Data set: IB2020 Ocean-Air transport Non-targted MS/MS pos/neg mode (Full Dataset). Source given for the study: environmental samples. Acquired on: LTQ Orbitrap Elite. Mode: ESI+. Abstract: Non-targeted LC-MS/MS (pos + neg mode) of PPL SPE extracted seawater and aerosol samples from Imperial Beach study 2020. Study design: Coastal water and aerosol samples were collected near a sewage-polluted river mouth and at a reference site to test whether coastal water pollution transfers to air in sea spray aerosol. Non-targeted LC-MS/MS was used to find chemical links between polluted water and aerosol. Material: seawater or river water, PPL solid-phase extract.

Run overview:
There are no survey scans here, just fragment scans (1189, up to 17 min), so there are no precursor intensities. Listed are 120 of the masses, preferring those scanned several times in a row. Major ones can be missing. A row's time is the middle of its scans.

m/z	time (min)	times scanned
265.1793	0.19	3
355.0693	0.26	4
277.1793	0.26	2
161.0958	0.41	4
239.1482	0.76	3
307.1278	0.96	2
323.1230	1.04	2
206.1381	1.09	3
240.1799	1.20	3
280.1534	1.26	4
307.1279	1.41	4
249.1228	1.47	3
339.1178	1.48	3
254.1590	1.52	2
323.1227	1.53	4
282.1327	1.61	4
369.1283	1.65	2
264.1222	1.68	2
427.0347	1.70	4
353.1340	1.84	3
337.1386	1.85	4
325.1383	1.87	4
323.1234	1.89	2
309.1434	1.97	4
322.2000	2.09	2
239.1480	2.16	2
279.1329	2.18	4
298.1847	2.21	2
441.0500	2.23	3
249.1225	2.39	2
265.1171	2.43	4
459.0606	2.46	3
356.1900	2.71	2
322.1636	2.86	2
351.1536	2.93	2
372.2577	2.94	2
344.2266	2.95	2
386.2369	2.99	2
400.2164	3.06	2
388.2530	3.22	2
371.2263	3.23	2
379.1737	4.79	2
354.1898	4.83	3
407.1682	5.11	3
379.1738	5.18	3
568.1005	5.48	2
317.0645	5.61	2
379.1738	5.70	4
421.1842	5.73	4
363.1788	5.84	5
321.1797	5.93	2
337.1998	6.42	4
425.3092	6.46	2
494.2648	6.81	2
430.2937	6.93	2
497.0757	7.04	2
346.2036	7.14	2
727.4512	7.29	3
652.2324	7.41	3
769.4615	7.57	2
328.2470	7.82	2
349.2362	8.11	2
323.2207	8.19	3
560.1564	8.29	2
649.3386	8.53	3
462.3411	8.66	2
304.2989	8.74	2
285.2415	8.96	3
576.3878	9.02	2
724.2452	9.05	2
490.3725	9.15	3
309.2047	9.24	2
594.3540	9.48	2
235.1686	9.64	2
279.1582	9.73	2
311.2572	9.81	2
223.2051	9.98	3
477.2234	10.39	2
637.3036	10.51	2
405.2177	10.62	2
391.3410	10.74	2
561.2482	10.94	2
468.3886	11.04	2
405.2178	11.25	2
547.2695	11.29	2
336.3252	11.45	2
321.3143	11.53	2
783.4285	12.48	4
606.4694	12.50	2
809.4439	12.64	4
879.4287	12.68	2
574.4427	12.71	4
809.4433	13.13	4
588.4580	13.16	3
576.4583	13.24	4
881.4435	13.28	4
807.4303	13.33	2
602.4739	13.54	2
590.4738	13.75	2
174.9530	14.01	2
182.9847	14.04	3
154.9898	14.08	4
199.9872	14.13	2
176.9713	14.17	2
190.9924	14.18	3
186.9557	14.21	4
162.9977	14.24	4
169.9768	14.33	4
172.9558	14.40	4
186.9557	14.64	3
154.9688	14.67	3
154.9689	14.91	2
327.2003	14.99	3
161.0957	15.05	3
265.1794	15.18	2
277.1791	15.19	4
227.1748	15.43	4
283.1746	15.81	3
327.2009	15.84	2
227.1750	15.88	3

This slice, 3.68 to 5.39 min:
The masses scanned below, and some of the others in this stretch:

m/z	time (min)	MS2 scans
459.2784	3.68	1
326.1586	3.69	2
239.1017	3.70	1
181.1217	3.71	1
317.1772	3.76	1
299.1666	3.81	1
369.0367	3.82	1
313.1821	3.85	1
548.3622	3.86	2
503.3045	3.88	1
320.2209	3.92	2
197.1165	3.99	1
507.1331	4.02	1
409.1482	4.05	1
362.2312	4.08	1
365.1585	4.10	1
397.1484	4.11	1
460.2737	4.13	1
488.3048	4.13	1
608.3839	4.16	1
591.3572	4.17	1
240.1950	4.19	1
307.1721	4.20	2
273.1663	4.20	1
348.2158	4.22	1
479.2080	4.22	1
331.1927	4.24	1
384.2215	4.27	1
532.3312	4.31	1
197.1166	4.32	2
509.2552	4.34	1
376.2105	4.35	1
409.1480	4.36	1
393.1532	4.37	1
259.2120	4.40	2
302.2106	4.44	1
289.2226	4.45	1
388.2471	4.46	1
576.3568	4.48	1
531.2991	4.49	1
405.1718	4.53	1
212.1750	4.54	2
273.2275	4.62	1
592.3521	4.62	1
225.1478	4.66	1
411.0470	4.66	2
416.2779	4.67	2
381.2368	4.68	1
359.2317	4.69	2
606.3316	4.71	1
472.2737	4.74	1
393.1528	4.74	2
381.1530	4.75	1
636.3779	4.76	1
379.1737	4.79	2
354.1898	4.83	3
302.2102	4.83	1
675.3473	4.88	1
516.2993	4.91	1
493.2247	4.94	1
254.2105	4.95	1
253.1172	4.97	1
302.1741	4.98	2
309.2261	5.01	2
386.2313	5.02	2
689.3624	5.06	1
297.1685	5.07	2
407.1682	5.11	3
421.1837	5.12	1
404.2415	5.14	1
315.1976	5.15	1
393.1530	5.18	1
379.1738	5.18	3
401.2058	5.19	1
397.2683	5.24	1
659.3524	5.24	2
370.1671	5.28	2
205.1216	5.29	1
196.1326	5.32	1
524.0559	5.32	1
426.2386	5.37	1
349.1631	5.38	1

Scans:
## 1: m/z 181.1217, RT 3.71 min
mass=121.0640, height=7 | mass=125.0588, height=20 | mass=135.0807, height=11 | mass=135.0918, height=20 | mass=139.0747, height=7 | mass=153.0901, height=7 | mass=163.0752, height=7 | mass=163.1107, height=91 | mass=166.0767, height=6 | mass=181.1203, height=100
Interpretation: Best ion formula, uncertain: C11H17O2+. The call may need more than this one scan. Confidence 0.65.
Ranked candidates for C11H16O2 [M+H]+:
  Dihydroactinidiolide, CC1(C)CCCC2(C)OC(=O)C=C12 (0.15)
  none of these (0.85)
Assigned peaks:
  m/z 121.0640 C8H9O+ (C3H8O lost)
  m/z 125.0588 C7H9O2+ (C4H8 lost)
  m/z 139.0747 C8H11O2+ (C3H6 lost)
  m/z 153.0901 C9H13O2+ (C2H4 lost)
  m/z 163.1107 C11H15O+ (H2O lost)
  m/z 181.1203 C11H17O2+ (precursor)

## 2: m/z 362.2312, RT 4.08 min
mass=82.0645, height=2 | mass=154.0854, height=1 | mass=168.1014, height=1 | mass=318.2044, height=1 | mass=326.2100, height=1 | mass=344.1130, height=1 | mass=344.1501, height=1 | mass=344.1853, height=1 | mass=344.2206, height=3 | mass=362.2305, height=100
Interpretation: The ion is C21H32NO4+. This scan alone may not settle the call. Confidence 0.93.
Assigned peaks:
  m/z 82.0645 C5H8N+
  m/z 154.0854 C8H12NO2+
  m/z 168.1014 C9H14NO2+
  m/z 318.2044 C19H28NO3+ (C2H4O lost)
  m/z 326.2100 C21H28NO2+ (2 H2O lost)
  m/z 344.2206 C21H30NO3+ (H2O lost)
  m/z 362.2305 C21H32NO4+ (precursor)

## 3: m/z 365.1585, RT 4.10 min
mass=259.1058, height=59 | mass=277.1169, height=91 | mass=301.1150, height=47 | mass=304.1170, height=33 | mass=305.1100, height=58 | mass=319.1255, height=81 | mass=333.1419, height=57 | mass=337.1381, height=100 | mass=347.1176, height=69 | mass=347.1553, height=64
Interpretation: The ion is C19H25O7+. This scan alone may not settle the call.

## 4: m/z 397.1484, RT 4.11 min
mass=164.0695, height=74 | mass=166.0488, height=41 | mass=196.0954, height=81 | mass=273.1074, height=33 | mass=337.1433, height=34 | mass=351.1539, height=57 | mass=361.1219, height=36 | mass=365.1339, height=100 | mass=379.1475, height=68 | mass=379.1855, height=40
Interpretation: Best ion formula, uncertain: C19H25O9+. This scan alone may not settle the call.

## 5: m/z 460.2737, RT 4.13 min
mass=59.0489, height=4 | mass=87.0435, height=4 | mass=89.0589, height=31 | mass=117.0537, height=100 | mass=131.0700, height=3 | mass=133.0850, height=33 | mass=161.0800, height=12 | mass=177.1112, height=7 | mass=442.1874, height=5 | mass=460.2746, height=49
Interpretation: Likely COC(=O)COCCOCCOCCOCCOCCOCCOCCOCCO (C19H38O11, [M+NH4]+). Confidence 0.74. Class: Carboxylic acids and derivatives.
Ranked candidates for C19H38O11 [M+NH4]+:
  COC(=O)COCCOCCOCCOCCOCCOCCOCCOCCO (0.74)
  O=C(O)CCOCCOCCOCCOCCOCCOCCOCCOCCO (0.05)
  none of these (0.21)
Assigned peaks:
  m/z 87.0435 C4H7O2+
  m/z 89.0589 C4H9O2+ (*CCOCCO)
  m/z 117.0537 C5H9O3+
  m/z 133.0850 C6H13O3+ (*CCOCCOCCO)
  m/z 161.0800 C7H13O4+
  m/z 177.1112 C8H17O4+ (*CCOCCOCCOCCO)
  m/z 460.2746 C19H42NO11+ (precursor)

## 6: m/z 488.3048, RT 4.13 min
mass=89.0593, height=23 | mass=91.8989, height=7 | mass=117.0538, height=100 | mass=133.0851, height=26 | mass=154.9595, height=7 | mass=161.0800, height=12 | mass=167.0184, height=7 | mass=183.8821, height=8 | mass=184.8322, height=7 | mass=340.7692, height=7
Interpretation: Likely formula C21H42O11 ([M+NH4]+, ion C21H46NO11+). This scan alone may not settle the call. Confidence 0.87.
Ranked candidates for C21H42O11 [M+NH4]+:
  CCOC(=O)CCOCCOCCOCCOCCOCCOCCOCCOCCO (0.10)
  CCOCCOCCOCCOCCOCCOCCOCCOCCOCC(=O)OC (0.10)
  none of these (0.80)
Assigned peaks:
  m/z 89.0593 C4H9O2+
  m/z 117.0538 C5H9O3+
  m/z 133.0851 C6H13O3+
  m/z 161.0800 C7H13O4+
  m/z 167.0184 C4H7O7+

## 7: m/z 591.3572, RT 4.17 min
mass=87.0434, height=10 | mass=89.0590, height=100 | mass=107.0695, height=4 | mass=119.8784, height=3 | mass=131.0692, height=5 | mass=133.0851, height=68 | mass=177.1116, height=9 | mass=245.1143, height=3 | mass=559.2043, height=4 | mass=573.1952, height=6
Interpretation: Likely HO-PEG13-OH, OCCOCCOCCOCCOCCOCCOCCOCCOCCOCCOCCOCCOCCO (C26H54O14, [M+H]+). Confidence 0.78. Class: Organooxygen compounds.
Ranked candidates for C26H54O14 [M+H]+:
  HO-PEG13-OH, OCCOCCOCCOCCOCCOCCOCCOCCOCCOCCOCCOCCOCCO (0.78)
  none of these (0.22)
Assigned peaks:
  m/z 87.0434 C4H7O2+
  m/z 89.0590 C4H9O2+ (*CCOCCO)
  m/z 107.0695 C4H11O3+ (*OCCOCCO)
  m/z 131.0692 C6H11O3+
  m/z 133.0851 C6H13O3+ (*CCOCCOCCO)
  m/z 177.1116 C8H17O4+ (*CCOCCOCCOCCO)

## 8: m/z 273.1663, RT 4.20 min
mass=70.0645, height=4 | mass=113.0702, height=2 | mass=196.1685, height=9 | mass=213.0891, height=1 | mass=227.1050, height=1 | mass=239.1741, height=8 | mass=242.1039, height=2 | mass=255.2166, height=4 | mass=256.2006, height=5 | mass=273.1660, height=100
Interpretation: By mass alone: 113.0702 C5H9N2O+, 70.0645 C4H8N+. Commonly read as 70.0645 (proline immonium), though other structures fit.

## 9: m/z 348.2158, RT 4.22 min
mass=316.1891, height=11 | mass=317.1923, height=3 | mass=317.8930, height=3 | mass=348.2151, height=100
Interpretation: Best ion formula, uncertain: C20H30NO4+. Confidence 0.74.
Assigned peaks:
  m/z 316.1891 C19H26NO3+ (CH4O lost)
  m/z 348.2151 C20H30NO4+ (precursor)

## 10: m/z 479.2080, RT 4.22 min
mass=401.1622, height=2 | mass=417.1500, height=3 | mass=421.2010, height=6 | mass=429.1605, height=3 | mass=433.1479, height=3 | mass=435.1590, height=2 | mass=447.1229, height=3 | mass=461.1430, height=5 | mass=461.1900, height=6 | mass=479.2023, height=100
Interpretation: No annotation.

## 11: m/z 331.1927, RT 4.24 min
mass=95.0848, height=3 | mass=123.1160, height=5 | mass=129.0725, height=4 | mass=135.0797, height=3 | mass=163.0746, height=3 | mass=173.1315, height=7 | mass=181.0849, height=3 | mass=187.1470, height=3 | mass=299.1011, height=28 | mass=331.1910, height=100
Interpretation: By mass alone: 173.1315 C13H17+, 123.1160 C9H15+, 95.0848 C7H11+.

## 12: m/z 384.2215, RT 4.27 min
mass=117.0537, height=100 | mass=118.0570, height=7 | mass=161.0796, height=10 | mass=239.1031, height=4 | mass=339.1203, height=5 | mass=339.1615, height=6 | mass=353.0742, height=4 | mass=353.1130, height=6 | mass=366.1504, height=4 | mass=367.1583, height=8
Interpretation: Likely formula C16H30O9 ([M+NH4]+, ion C16H34NO9+). Confidence 0.75.
Ranked candidates for C16H30O9 [M+NH4]+:
  CCOC(=O)CCOCCOCCOCCOCCOCC(=O)OC (0.48)
  none of these (0.52)
Assigned peaks:
  m/z 117.0537 C5H9O3+
  m/z 161.0796 C7H13O4+

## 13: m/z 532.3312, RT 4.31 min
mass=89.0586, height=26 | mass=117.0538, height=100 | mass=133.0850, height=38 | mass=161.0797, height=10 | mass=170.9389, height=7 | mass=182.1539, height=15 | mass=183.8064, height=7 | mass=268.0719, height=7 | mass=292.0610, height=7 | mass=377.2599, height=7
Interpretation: Likely formula C23H46O12 ([M+NH4]+, ion C23H50NO12+). Confidence 0.87. Class: Carboxylic acids and derivatives.
Assigned peaks:
  m/z 89.0586 C4H9O2+
  m/z 117.0538 C5H9O3+
  m/z 133.0850 C6H13O3+
  m/z 161.0797 C7H13O4+

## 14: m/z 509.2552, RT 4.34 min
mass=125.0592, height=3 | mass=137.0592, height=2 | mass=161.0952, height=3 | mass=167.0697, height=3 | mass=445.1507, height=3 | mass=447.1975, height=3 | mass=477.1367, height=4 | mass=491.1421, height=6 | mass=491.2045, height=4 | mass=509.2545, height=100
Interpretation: By mass alone: 167.0697 C9H11O3+, 137.0592 C8H9O2+, 125.0592 C7H9O2+.

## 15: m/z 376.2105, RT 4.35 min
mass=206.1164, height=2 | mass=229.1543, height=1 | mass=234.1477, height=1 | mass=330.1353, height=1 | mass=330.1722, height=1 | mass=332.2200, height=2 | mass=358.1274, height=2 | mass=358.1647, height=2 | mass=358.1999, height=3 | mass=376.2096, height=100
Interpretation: The ion is C21H30NO5+. This scan alone may not settle the call.

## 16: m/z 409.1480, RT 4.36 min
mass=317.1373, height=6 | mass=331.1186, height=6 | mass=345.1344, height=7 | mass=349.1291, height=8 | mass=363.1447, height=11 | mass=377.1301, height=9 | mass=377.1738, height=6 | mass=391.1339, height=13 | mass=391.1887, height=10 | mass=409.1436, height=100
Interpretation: Unknown.

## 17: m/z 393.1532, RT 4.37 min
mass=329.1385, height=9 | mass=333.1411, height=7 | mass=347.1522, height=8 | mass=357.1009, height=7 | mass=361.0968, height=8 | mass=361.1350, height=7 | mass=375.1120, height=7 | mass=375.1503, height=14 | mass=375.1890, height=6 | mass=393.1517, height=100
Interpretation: The ion is C20H25O8+. This scan alone may not settle the call.

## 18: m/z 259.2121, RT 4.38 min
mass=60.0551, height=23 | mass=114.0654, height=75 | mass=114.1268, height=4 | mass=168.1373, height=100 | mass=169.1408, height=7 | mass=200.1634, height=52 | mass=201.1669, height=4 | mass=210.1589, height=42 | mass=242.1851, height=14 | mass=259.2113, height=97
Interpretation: Likely formula C12H26N4O2 ([M+H]+, ion C12H27N4O2+). Confidence 0.84.
Assigned peaks:
  m/z 114.0654 C4H8N3O+
  m/z 114.1268 C7H16N+
  m/z 168.1373 C10H18NO+ (C2H9N3O lost)
  m/z 200.1634 C11H22NO2+ (CH5N3 lost)
  m/z 210.1589 C11H20N3O+
  m/z 242.1851 C12H24N3O2+ (NH3 lost)
  m/z 259.2113 C12H27N4O2+ (precursor)

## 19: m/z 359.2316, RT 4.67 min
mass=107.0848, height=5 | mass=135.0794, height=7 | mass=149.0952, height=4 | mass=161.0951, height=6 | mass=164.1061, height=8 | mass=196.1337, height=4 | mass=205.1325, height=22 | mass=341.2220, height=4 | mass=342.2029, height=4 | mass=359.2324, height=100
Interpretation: The ion is C21H31N2O3+. Confidence 0.93.
Assigned peaks:
  m/z 107.0848 C8H11+
  m/z 135.0794 C9H11O+
  m/z 149.0952 C10H13O+
  m/z 161.0951 C11H13O+
  m/z 164.1061 C10H14NO+
  m/z 205.1325 C12H17N2O+
  m/z 359.2324 C21H31N2O3+ (precursor)

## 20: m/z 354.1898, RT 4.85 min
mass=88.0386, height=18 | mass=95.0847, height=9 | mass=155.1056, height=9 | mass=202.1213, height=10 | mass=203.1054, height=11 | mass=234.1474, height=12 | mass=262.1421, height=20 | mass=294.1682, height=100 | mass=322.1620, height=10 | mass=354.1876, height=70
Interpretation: Likely formula C18H27NO6 ([M+H]+, ion C18H28NO6+). Confidence 0.94. Class: Carboxylic acids and derivatives.
Ranked candidates for C18H27NO6 [M+H]+:
  COC(=O)CC1C(C(C)=CC=CC(C)C(=O)OC)CNC1C(=O)OC (in silico) (0.12)
  none of these (0.88)
Assigned peaks:
  m/z 88.0386 C3H6NO2+
  m/z 95.0847 C7H11+
  m/z 155.1056 C9H15O2+
  m/z 202.1213 C13H16NO+
  m/z 203.1054 C13H15O2+
  m/z 234.1474 C14H20NO2+
  m/z 262.1421 C15H20NO3+ (C3H8O3 lost)
  m/z 294.1682 C16H24NO4+ (C2H4O2 lost)
  m/z 322.1620 C17H24NO5+ (CH4O lost)
  m/z 354.1876 C18H28NO6+ (precursor)

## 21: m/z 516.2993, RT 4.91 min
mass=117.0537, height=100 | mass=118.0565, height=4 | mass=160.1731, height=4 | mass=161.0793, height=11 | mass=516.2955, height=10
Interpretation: Likely formula C22H42O12 ([M+NH4]+, ion C22H46NO12+). Confidence 0.88.
Ranked candidates for C22H42O12 [M+NH4]+:
  CCOC(=O)CCOCCOCCOCCOCCOCCOCCOCCOCC(=O)OC (0.46)
  none of these (0.54)
Assigned peaks:
  m/z 117.0537 C5H9O3+
  m/z 161.0793 C7H13O4+
  m/z 516.2955 C22H46NO12+ (precursor)

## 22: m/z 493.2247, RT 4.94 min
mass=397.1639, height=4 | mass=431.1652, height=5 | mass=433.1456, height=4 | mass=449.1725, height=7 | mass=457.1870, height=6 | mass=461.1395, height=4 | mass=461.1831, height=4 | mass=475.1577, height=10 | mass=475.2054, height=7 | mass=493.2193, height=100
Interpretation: Best ion formula, uncertain: C20H38NaO12+. This ion alone may not settle the call.

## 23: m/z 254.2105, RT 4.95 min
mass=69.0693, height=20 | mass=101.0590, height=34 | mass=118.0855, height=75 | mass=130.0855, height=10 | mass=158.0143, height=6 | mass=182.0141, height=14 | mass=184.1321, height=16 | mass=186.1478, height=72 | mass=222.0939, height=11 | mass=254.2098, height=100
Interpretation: Best ion formula, uncertain: C15H28NO2+. Confidence 0.83.
Assigned peaks:
  m/z 69.0693 C5H9+
  m/z 101.0590 C5H9O2+
  m/z 118.0855 C5H12NO2+
  m/z 130.0855 C6H12NO2+
  m/z 184.1321 C10H18NO2+ (C5H10 lost)
  m/z 186.1478 C10H20NO2+ (C5H8 lost)
  m/z 254.2098 C15H28NO2+ (precursor)

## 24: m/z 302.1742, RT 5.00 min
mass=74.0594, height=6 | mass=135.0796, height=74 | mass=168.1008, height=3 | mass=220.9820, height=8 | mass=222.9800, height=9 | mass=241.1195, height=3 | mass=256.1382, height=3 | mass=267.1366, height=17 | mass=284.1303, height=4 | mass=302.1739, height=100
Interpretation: The ion is C18H24NO3+. Confidence 0.99. Class: Benzene and substituted derivatives.
Assigned peaks:
  m/z 74.0594 C3H8NO+
  m/z 135.0796 C9H11O+
  m/z 168.1008 C9H14NO2+
  m/z 267.1366 C18H19O2+ (H2O + NH3 lost)
  m/z 302.1739 C18H24NO3+ (precursor)

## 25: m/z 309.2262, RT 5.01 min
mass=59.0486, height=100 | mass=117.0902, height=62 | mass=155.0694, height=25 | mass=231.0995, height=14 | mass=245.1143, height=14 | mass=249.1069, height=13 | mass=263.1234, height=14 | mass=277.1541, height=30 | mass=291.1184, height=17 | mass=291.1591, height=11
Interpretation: Likely formula C15H32O6 ([M+H]+, ion C15H33O6+). Confidence 0.99.
Ranked candidates for C15H32O6 [M+H]+:
  PPG (5), CC(O)COC(C)COC(C)COC(C)COC(C)CO (0.29)
  none of these (0.71)
Assigned peaks:
  m/z 59.0486 C3H7O+
  m/z 117.0902 C6H13O2+
  m/z 155.0694 C8H11O3+

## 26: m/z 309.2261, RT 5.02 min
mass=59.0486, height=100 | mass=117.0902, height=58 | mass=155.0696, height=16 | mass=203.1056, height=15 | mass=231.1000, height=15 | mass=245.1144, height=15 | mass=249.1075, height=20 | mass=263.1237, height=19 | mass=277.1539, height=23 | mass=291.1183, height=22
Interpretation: Likely formula C15H32O6 ([M+H]+, ion C15H33O6+).

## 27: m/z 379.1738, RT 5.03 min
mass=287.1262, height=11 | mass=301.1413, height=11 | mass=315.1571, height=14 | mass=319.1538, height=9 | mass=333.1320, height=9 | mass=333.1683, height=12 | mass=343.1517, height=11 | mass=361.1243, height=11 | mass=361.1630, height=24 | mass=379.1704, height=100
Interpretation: Likely formula C20H26O7 ([M+H]+, ion C20H27O7+). Confidence 0.97.
Assigned peaks:
  m/z 287.1262 C17H19O4+ (C3H8O3 lost)
  m/z 301.1413 C18H21O4+ (C2H6O3 lost)
  m/z 315.1571 C19H23O4+ (CH2O2 + H2O lost)
  m/z 333.1320 C18H21O6+ (C2H6O lost)
  m/z 333.1683 C19H25O5+ (CH2O2 lost)
  m/z 343.1517 C20H23O5+ (2 H2O lost)
  m/z 361.1630 C20H25O6+ (H2O lost)
  m/z 379.1704 C20H27O7+ (precursor)

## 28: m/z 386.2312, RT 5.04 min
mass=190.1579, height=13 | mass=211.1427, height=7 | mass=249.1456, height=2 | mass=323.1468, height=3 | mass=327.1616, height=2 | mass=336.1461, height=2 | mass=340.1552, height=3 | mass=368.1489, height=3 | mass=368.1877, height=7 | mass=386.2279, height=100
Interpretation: Best ion formula, uncertain: C23H32NO4+.

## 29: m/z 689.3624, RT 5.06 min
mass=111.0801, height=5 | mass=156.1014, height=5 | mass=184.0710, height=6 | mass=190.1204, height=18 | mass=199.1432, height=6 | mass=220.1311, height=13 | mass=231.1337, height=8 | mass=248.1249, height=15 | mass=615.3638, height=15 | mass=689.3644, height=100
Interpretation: By mass alone: 111.0801 C7H11O+.

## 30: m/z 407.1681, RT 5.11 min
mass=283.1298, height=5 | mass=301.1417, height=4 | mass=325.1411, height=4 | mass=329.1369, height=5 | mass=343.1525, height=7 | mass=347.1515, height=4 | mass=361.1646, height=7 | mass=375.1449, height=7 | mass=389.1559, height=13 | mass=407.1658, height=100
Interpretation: Likely formula C21H26O8 ([M+H]+, ion C21H27O8+).

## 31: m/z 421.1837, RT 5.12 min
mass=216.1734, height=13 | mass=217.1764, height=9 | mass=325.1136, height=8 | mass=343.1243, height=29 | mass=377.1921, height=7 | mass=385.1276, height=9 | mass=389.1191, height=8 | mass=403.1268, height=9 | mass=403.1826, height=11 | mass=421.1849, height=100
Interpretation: Likely formula C22H28O8 ([M+H]+, ion C22H29O8+).

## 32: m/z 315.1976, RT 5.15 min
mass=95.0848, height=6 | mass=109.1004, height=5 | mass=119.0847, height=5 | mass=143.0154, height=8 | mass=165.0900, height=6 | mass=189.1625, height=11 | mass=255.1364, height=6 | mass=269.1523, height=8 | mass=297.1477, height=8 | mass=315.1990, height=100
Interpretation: By mass alone: 109.1004 C8H13+, 95.0848 C7H11+.

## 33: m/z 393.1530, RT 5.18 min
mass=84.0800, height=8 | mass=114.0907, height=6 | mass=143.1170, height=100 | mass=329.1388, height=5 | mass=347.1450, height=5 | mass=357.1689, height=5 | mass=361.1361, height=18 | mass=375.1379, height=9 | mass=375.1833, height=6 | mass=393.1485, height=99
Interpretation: By mass alone: 143.1170 C7H15N2O+, 114.0907 C6H12NO+, 84.0800 C5H10N+.

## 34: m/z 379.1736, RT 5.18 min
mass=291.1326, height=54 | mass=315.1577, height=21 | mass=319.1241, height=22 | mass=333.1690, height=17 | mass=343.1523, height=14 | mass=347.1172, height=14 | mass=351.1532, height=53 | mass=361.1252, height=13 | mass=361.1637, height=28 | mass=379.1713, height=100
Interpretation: Likely formula C20H26O7 ([M+H]+, ion C20H27O7+).

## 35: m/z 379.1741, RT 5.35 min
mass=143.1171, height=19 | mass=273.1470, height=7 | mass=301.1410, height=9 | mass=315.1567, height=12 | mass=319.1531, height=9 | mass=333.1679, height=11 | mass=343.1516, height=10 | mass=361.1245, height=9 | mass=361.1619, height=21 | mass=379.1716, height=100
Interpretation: Likely formula C20H26O7 ([M+H]+, ion C20H27O7+). Confidence 0.95.
Assigned peaks:
  m/z 273.1470 C17H21O3+
  m/z 301.1410 C18H21O4+ (C2H6O3 lost)
  m/z 315.1567 C19H23O4+ (CH2O2 + H2O lost)
  m/z 333.1679 C19H25O5+ (CH2O2 lost)
  m/z 343.1516 C20H23O5+ (2 H2O lost)
  m/z 361.1619 C20H25O6+ (H2O lost)
  m/z 379.1716 C20H27O7+ (precursor)

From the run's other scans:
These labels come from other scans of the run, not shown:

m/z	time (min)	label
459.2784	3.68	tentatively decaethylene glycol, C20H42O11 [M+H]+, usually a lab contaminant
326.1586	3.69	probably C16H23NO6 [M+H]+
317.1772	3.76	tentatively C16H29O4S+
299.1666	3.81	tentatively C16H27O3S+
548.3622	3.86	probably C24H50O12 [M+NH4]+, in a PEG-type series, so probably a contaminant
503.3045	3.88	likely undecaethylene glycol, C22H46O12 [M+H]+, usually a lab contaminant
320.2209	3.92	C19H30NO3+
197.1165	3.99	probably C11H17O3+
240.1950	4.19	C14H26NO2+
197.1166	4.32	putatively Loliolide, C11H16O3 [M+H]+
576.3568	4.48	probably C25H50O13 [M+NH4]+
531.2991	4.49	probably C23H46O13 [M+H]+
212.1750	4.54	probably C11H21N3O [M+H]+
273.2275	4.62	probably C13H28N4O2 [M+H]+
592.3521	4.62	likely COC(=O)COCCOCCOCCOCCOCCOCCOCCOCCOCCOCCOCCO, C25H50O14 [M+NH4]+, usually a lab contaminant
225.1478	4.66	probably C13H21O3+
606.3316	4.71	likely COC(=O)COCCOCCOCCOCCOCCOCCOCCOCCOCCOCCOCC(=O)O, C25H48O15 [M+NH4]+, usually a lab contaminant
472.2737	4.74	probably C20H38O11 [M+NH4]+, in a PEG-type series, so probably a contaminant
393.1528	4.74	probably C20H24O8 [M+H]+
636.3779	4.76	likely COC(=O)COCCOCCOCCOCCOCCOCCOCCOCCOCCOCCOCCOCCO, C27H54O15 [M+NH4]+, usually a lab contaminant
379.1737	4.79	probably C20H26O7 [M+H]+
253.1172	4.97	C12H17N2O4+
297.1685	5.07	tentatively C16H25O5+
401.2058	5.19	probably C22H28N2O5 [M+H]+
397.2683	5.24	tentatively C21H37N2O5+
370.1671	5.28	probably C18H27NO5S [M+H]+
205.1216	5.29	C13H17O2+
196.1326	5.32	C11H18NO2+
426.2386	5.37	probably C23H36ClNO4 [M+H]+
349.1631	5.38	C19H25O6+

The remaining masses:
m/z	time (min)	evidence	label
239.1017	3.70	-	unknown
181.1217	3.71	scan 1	tentatively C11H17O2+
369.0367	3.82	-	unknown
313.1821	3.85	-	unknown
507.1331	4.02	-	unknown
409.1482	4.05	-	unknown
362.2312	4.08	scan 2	probably C21H32NO4+
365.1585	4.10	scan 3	probably C19H25O7+
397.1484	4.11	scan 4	tentatively C19H25O9+
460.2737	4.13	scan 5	likely COC(=O)COCCOCCOCCOCCOCCOCCOCCOCCO, C19H38O11 [M+NH4]+, usually a lab contaminant
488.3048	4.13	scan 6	probably C21H42O11 [M+NH4]+
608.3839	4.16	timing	probably [M+NH4]+ of the molecule that gives 591.3572 (likely HO-PEG13-OH), usually a lab contaminant
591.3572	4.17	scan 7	likely HO-PEG13-OH, C26H54O14 [M+H]+, usually a lab contaminant
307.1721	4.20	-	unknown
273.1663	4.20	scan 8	unknown
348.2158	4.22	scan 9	tentatively C20H30NO4+
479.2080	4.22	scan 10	unknown
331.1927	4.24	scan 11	unknown
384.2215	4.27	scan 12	probably C16H30O9 [M+NH4]+, in a PEG-type series, so probably a contaminant
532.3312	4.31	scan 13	probably C23H46O12 [M+NH4]+
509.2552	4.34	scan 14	unknown
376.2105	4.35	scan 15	probably C21H30NO5+
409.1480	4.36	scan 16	unknown
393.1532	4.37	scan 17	probably C20H25O8+
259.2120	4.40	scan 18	probably C12H26N4O2 [M+H]+
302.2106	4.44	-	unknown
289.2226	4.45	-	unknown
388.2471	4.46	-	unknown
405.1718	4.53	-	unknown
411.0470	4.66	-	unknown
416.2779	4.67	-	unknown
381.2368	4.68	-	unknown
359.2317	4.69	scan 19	C21H31N2O3+
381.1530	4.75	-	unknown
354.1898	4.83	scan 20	probably C18H27NO6 [M+H]+
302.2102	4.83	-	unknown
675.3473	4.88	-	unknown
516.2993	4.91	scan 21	probably C22H42O12 [M+NH4]+, in a PEG-type series, so probably a contaminant
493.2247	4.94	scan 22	tentatively C20H38NaO12+
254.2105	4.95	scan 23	tentatively C15H28NO2+
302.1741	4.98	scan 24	C18H24NO3+
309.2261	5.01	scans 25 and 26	probably C15H32O6 [M+H]+
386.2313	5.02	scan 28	tentatively C23H32NO4+
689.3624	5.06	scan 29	unknown
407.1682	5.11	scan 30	probably C21H26O8 [M+H]+
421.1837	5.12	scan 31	probably C22H28O8 [M+H]+
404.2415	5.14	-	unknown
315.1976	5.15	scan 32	unknown
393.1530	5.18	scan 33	unknown
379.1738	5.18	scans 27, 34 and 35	probably C20H26O7 [M+H]+
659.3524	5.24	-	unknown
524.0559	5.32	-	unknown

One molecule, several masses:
- At 4.17 min, 2 masses probably come from one molecule, likely HO-PEG13-OH (C26H54O14), usually a lab contaminant: 591.3572 [M+H]+ and 608.3839 [M+NH4]+.